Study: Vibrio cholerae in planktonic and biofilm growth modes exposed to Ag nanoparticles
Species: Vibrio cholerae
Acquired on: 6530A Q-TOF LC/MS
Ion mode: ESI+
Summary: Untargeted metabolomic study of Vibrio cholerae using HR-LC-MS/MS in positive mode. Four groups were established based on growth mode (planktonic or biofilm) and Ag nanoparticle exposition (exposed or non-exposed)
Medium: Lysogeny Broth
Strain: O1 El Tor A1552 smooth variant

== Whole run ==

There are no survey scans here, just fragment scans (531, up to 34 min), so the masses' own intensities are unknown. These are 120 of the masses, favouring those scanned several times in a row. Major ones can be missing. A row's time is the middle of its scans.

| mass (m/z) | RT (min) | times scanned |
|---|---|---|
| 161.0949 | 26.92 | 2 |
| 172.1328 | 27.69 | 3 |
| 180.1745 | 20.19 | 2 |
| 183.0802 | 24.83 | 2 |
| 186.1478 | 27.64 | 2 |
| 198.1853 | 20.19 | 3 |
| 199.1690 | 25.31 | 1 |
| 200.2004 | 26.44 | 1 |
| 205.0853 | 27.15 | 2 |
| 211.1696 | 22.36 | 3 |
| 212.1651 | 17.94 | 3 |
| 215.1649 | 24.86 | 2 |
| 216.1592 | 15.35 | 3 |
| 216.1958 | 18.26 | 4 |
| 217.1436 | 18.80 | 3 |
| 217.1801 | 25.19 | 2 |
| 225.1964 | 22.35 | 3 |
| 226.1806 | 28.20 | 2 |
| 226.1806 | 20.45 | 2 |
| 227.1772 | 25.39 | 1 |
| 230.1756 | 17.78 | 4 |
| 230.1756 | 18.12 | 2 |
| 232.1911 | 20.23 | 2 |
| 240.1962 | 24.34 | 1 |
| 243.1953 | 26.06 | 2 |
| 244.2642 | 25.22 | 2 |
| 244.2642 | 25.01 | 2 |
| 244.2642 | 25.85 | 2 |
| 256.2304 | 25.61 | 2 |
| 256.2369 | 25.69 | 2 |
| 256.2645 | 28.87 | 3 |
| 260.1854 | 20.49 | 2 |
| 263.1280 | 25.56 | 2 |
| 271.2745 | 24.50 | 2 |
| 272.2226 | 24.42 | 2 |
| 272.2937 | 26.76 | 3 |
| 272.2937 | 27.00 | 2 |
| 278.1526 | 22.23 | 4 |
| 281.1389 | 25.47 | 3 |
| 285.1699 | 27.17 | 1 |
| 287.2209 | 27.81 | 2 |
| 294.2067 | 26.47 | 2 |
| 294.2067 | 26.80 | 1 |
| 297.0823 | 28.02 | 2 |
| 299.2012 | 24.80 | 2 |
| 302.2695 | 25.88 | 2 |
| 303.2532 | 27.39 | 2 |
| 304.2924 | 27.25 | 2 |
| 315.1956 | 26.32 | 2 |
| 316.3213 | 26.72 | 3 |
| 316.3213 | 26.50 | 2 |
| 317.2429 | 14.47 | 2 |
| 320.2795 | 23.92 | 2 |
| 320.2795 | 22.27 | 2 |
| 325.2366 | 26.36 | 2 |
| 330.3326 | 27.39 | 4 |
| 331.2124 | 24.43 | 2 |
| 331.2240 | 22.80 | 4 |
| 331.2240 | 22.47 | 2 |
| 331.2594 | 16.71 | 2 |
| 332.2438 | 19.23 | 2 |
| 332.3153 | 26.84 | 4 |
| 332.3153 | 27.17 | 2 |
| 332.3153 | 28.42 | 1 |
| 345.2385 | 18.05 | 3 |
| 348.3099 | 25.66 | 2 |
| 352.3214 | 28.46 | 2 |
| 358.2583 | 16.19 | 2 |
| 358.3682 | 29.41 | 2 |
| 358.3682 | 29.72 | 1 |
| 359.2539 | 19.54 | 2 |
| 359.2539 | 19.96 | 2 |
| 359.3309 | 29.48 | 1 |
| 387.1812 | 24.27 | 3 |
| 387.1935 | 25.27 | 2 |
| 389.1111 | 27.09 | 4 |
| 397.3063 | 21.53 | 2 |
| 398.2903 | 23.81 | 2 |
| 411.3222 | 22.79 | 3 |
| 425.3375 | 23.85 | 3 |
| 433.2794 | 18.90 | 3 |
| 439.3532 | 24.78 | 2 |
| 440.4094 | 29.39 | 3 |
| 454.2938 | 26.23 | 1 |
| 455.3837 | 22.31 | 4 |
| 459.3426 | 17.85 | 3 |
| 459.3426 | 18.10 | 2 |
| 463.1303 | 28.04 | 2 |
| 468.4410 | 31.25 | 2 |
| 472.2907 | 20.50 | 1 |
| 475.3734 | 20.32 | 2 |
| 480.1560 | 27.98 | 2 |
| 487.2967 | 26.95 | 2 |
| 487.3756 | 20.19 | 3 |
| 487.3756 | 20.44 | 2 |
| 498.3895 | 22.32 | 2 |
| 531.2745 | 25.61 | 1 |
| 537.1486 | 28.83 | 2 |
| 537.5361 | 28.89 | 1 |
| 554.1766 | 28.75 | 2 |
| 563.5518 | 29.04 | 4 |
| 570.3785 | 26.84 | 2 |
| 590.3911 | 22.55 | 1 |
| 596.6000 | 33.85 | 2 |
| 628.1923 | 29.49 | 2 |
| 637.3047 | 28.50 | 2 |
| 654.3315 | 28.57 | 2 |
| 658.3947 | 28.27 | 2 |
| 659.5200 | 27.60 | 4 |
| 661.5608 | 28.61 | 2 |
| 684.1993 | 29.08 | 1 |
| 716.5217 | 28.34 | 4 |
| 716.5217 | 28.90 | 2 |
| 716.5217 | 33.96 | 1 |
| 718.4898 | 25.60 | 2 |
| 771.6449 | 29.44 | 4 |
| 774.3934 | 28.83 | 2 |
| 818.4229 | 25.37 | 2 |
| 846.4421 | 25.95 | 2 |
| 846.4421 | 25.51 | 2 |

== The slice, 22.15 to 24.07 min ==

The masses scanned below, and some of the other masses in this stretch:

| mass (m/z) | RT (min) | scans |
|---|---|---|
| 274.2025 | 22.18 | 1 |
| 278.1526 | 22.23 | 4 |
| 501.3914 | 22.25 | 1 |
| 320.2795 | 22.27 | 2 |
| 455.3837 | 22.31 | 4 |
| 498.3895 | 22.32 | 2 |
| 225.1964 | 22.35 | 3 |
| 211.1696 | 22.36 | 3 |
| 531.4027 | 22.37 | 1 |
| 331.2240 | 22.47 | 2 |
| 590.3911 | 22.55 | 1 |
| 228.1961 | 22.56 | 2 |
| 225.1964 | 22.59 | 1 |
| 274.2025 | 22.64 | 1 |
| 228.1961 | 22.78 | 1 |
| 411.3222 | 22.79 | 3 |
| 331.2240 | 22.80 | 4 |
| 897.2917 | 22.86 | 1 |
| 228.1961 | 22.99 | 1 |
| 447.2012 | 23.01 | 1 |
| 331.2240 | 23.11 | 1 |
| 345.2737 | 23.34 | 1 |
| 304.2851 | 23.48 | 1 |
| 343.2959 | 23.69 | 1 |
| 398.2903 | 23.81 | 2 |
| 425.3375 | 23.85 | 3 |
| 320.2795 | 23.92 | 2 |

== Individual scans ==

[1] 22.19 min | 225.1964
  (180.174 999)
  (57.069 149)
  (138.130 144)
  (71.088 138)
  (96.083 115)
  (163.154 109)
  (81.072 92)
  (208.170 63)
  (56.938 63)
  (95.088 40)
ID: Ion C13H25N2O+, likely [M+H]+ of C13H24N2O; structure open. Confidence 0.94.
Peak formulas, by exact mass: 57.069 C4H9+ | 180.174 C12H22N+ (CH3NO lost) | 208.170 C13H22NO+ (NH3 lost)

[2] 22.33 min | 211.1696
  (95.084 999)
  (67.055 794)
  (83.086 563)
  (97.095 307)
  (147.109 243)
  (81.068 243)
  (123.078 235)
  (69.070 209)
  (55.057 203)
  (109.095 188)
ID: Ion formula C13H23O2+; adduct and structure open. Confidence 1.00.
Peak formulas, by exact mass: 67.055 C5H7+ | 69.070 C5H9+ | 83.086 C6H11+ | 95.084 C7H11+

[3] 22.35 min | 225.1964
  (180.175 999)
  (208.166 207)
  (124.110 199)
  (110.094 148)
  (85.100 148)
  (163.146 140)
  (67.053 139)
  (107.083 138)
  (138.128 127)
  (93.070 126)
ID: Ion formula C13H25N2O+; adduct and structure open. A better scan would help confirm this. Confidence 0.97.
Peak formulas, by exact mass: 67.053 C5H7+ | 85.100 C6H13+ | 93.070 C7H9+ | 138.128 C9H16N+ (C4H9NO lost) | 180.175 C12H22N+ (CH3NO lost)

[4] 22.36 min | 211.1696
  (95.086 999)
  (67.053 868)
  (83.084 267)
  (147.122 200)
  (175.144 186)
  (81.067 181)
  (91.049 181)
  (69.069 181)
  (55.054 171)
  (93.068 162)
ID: Ion C13H23O2+, likely [M+H]+ of C13H22O2; structure open. Confidence 0.77.
Peak formulas, by exact mass: 55.054 C4H7+ | 67.053 C5H7+ | 69.069 C5H9+ | 95.086 C7H11+
Chance of each structure for C13H22O2 [M+H]+: 1,5-Dimethyl-1-vinylhex-4-enyl propionate, C=CC(C)(CCC=C(C)C)OC(=O)CC: 0.18 | Bornyl propanoate, CCC(=O)OC1CC2CCC1(C)C2(C)C: 0.06 | ethyl (2E)-3-ethyl-7-methylocta-2,6-dienoate, CCOC(=O)C=C(CC)CCC=C(C)C: 0.04 | not listed: 0.72

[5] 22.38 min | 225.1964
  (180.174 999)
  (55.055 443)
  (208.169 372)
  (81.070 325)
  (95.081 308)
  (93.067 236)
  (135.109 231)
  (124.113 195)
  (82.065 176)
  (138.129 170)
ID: Ion formula C13H25N2O+; adduct and structure open. Confidence 0.99.
Peak formulas, by exact mass: 55.055 C4H7+ | 81.070 C6H9+ | 82.065 C5H8N+ | 124.113 C8H14N+ | 138.129 C9H16N+ (C4H9NO lost) | 180.174 C12H22N+ (CH3NO lost) | 208.169 C13H22NO+ (NH3 lost)

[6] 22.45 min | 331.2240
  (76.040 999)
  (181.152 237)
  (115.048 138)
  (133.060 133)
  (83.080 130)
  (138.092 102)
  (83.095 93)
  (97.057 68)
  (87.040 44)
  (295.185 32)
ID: Ion C16H31N2O5+, likely [M+H]+ of C16H30N2O5; structure open. Confidence 0.86. Class: Carboxylic acids and derivatives. A better scan would help confirm this.
Peak formulas, by exact mass: 76.040 C2H6NO2+ | 133.060 C4H9N2O3+ | 138.092 C8H12NO+
Chance of each structure for C16H30N2O5 [M+H]+: CCCCCCCCCC(O)CC(=O)NCC(=O)NCC(=O)O (in silico): 0.16 | not listed: 0.84

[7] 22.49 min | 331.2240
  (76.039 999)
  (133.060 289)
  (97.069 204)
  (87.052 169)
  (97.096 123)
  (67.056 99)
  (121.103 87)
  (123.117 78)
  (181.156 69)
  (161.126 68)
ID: Fragments with one fitting formula: 123.117 C9H15+, 76.039 C2H6NO2+.

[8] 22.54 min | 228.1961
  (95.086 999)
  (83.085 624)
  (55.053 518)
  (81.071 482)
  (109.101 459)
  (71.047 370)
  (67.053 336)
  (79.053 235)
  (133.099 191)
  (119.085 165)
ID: Ion C13H26NO2+, likely [M+H]+ of C13H25NO2; structure open. Confidence 0.81.
Peak formulas, by exact mass: 55.053 C4H7+ | 67.053 C5H7+ | 83.085 C6H11+ | 95.086 C7H11+ | 109.101 C8H13+ | 119.085 C9H11+

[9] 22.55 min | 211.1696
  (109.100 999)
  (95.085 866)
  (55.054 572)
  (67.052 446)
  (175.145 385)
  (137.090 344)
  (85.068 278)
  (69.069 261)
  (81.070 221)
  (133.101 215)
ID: Ion formula C13H23O2+; adduct and structure open. A better scan would help confirm this.

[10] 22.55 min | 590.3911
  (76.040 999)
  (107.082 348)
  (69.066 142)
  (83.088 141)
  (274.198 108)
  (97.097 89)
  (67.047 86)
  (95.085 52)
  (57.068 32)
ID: Fragments with one fitting formula: 95.085 C7H11+, 76.040 C2H6NO2+.

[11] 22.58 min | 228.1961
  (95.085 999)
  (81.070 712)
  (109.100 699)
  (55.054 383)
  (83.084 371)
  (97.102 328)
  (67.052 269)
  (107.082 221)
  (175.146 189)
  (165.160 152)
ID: Ion formula C13H26NO2+; adduct and structure open. Confidence 1.00.
Peak formulas, by exact mass: 55.054 C4H7+ | 81.070 C6H9+ | 95.085 C7H11+ | 97.102 C7H13+ | 109.100 C8H13+

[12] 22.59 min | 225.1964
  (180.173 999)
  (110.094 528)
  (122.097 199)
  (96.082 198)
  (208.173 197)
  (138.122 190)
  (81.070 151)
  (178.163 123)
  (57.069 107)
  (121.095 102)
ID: Ion C13H25N2O+, likely [M+H]+ of C13H24N2O; structure open.

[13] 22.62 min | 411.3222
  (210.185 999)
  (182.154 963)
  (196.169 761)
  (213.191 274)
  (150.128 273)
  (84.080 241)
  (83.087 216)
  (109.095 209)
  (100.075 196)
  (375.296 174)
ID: Ion formula probably C23H43N2O4+. Confidence 0.61.
Peak formulas, by exact mass: 84.080 C5H10N+ | 100.075 C5H10NO+ | 150.128 C10H16N+ | 182.154 C11H20NO+ | 196.169 C12H22NO+ | 210.185 C13H24NO+

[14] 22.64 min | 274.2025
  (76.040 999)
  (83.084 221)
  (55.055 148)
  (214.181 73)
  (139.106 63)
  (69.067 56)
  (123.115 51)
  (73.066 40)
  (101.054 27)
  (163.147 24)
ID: Ion C14H28NO4+, likely [M+H]+ of C14H27NO4; structure open. Confidence 0.97. Class: Carboxylic acids and derivatives.
Peak formulas, by exact mass: 55.055 C4H7+ | 73.066 C4H9O+ | 76.040 C2H6NO2+ | 214.181 C12H24NO2+ (C2H4O2 lost)

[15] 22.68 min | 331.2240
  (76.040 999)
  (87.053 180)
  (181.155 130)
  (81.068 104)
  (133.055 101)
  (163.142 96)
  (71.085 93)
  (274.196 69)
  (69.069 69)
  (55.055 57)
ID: Ion C16H31N2O5+, likely [M+H]+ of C16H30N2O5; structure open. Confidence 0.94. Class: Carboxylic acids and derivatives.
Peak formulas, by exact mass: 55.055 C4H7+ | 69.069 C5H9+ | 71.085 C5H11+ | 76.040 C2H6NO2+
Chance of each structure for C16H30N2O5 [M+H]+: CCCCCCCCCC(O)CC(=O)NCC(=O)NCC(=O)O (in silico): 0.20 | not listed: 0.80

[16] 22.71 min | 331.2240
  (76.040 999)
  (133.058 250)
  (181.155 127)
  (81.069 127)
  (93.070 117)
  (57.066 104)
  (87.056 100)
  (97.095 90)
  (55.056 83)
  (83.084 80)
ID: Fragments with one fitting formula: 93.070 C7H9+, 87.056 C3H7N2O+, 76.040 C2H6NO2+, 55.056 C4H7+. Candidate ion formulas, none certain: C16H31N2O5+, score 0.17.

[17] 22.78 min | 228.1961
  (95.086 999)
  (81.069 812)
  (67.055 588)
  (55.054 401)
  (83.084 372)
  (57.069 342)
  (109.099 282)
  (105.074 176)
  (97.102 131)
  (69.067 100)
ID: Ion formula C13H26NO2+; adduct and structure open. Confidence 1.00.
Peak formulas, by exact mass: 55.054 C4H7+ | 57.069 C4H9+ | 67.055 C5H7+ | 81.069 C6H9+ | 95.086 C7H11+ | 97.102 C7H13+

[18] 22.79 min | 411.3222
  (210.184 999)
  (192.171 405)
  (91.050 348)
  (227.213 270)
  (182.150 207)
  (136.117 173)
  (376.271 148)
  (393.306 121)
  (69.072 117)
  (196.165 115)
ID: Ion formula probably C23H43N2O4+. Confidence 0.61.
Peak formulas, by exact mass: 91.050 C2H7N2O2+ | 210.184 C13H24NO+ | 227.213 C13H27N2O+
Chance of each structure for C23H42N2O4 [M+H]+: methyl 2-[13-(heptanoylamino)tridec-8-enoylamino]acetate, CCCCCCC(=O)NCCCCC=CCCCCCCC(=O)NCC(=O)OC: 0.11 | not listed: 0.89

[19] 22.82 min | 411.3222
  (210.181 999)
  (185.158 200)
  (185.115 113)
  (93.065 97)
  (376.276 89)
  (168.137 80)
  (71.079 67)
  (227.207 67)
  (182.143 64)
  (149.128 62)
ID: Ion formula probably C23H43N2O4+. A better scan would help confirm this. Much of the strong signal is not assigned to this ion.

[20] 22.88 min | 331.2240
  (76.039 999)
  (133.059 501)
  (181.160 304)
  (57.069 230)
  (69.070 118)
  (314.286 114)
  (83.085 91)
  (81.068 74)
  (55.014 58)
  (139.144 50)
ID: Ion C16H31N2O5+, likely [M+H]+ of C16H30N2O5; structure open. Confidence 0.94. Class: Carboxylic acids and derivatives.
Peak formulas, by exact mass: 57.069 C4H9+ | 69.070 C5H9+ | 76.039 C2H6NO2+ | 83.085 C6H11+ | 181.160 C12H21O+
Chance of each structure for C16H30N2O5 [M+H]+: CCCCCCCCCC(O)CC(=O)NCC(=O)NCC(=O)O (in silico): 0.20 | not listed: 0.80

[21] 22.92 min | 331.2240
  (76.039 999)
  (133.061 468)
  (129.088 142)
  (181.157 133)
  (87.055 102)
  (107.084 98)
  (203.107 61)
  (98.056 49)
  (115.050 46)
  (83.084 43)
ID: Ion C16H31N2O5+, likely [M+H]+ of C16H30N2O5; structure open. Confidence 0.96. Class: Carboxylic acids and derivatives.
Peak formulas, by exact mass: 76.039 C2H6NO2+ | 87.055 C3H7N2O+ | 115.050 C4H7N2O2+ | 133.061 C4H9N2O3+ | 203.107 C13H15O2+
Chance of each structure for C16H30N2O5 [M+H]+: CCCCCCCCCC(O)CC(=O)NCC(=O)NCC(=O)O (in silico): 0.20 | not listed: 0.80

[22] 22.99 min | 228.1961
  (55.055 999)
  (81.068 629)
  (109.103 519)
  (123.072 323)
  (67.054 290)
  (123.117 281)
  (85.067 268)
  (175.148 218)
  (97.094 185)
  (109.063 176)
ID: Ion formula C13H26NO2+; adduct and structure open.

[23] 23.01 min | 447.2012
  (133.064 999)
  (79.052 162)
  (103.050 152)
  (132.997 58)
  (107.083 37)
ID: Ion formula probably C24H31O8+. Confidence 0.76.
Peak formulas, by exact mass: 133.064 C9H9O+

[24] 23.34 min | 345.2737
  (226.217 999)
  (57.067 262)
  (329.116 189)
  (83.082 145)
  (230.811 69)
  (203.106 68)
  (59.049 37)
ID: Candidate ion formulas, none certain: C18H37N2O4+, score 0.09.

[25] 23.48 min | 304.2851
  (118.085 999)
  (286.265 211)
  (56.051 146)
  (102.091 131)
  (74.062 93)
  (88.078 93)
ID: Ion formula probably C17H38NO3+. Confidence 0.70.
Peak formulas, by exact mass: 102.091 C5H12NO+ | 118.085 C5H12NO2+

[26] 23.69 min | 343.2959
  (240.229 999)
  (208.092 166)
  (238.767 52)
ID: Ion formula C19H39N2O3+; adduct and structure open. Much of the strong signal is not assigned to this ion.

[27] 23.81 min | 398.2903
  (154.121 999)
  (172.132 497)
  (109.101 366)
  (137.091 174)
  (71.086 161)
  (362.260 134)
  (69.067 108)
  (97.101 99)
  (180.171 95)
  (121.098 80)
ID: Ion formula probably C22H40NO5+. Confidence 0.59.
Peak formulas, by exact mass: 71.086 C5H11+ | 97.101 C7H13+ | 109.101 C8H13+ | 154.121 C9H16NO+ | 172.132 C9H18NO2+

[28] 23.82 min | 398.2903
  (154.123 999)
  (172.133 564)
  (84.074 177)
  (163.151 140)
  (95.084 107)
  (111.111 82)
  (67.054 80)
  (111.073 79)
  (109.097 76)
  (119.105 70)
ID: Ion formula probably C22H40NO5+. A better scan would help confirm this. Confidence 0.85.
Peak formulas, by exact mass: 67.054 C5H7+ | 154.123 C9H16NO+ | 172.133 C9H18NO2+

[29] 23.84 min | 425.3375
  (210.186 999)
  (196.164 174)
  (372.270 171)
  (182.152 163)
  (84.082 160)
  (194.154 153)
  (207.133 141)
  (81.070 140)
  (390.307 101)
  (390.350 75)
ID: Ion formula probably C24H45N2O4+. A better scan would help confirm this. Confidence 0.75.
Peak formulas, by exact mass: 81.070 C6H9+ | 84.082 C5H10N+ | 182.152 C11H20NO+ | 194.154 C12H20NO+ | 207.133 C8H19N2O4+ | 210.186 C13H24NO+

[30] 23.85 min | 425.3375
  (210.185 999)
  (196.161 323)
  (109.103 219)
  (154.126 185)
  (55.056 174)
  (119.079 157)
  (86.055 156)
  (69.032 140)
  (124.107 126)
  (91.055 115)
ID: Ion formula probably C24H45N2O4+. A better scan would help confirm this. Much of the strong signal is not assigned to this ion.

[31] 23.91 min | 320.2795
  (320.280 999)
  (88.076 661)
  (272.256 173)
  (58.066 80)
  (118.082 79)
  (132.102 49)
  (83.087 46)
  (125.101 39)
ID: Ion formula C17H38NO4+; adduct and structure open. Confidence 0.92.
Peak formulas, by exact mass: 58.066 C3H8N+ | 88.076 C4H10NO+ | 132.102 C6H14NO2+ | 320.280 precursor
Chance of each structure for C17H37NO4 [M+H]+: [O-][N+](CCO)(CCO)CCCCCCCCCCCCCO (in silico): 0.06 | CCCCCCCCCCCC(O)C[N+]([O-])(CCO)CCO (in silico): 0.05 | CCCCCCCCCCC(O)CC[N+]([O-])(CCO)CCO (in silico): 0.03 | not listed: 0.86

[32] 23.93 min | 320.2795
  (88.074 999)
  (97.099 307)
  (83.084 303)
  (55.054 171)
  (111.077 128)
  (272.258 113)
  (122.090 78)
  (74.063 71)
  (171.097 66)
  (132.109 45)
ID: Fragments with one fitting formula: 88.074 C4H10NO+, 83.084 C6H11+, 55.054 C4H7+.

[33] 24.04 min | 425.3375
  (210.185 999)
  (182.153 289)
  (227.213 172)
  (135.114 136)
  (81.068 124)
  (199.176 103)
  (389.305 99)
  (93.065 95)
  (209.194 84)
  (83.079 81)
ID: Ion formula probably C24H45N2O4+. A better scan would help confirm this. Confidence 0.78.
Peak formulas, by exact mass: 93.065 C2H9N2O2+ | 135.114 C5H15N2O2+ | 182.153 C11H20NO+ | 210.185 C13H24NO+ | 227.213 C13H27N2O+

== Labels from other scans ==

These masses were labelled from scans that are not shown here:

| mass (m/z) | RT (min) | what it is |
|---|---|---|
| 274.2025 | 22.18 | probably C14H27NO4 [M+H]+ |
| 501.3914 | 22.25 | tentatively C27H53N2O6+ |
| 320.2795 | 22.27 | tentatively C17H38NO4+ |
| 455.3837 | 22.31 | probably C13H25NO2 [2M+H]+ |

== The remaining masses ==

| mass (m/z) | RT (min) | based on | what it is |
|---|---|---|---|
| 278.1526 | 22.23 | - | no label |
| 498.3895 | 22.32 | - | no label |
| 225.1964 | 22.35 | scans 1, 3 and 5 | probably C13H24N2O [M+H]+ |
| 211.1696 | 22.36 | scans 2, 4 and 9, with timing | probably [M+H-NH3]+ of the molecule that gives 455.3837 (C13H25NO2) |
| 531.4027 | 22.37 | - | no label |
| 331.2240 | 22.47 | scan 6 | probably C16H30N2O5 [M+H]+ |
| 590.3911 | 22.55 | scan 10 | no label |
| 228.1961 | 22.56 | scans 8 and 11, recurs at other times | probably C13H25NO2 [M+H]+ (perhaps background, or a peak's tail) |
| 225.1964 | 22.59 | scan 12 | probably C13H24N2O [M+H]+ |
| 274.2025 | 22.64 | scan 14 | probably C14H27NO4 [M+H]+ |
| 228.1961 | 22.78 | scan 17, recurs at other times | C13H26NO2+ (perhaps background, or a peak's tail) |
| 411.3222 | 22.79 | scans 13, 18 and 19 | tentatively C23H43N2O4+ |
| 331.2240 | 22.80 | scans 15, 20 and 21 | probably C16H30N2O5 [M+H]+ |
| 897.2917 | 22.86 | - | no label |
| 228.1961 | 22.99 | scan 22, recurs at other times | probably C13H26NO2+ (perhaps background, or a peak's tail) |
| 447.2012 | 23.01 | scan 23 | tentatively C24H31O8+ |
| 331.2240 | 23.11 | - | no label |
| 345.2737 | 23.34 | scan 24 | no label |
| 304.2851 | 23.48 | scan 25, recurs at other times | tentatively C17H38NO3+ (perhaps background, or a peak's tail) |
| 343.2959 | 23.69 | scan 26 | probably C19H39N2O3+ (the spectrum may be mixed) |
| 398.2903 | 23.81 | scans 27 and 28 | tentatively C22H40NO5+ |
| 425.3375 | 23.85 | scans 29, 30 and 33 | tentatively C24H45N2O4+ |
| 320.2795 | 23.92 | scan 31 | C17H38NO4+ |

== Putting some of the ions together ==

- At 22.31 min, 2 masses probably come from one molecule, C13H25NO2: 455.3837 [2M+H]+ and 211.1696 [M+H-NH3]+.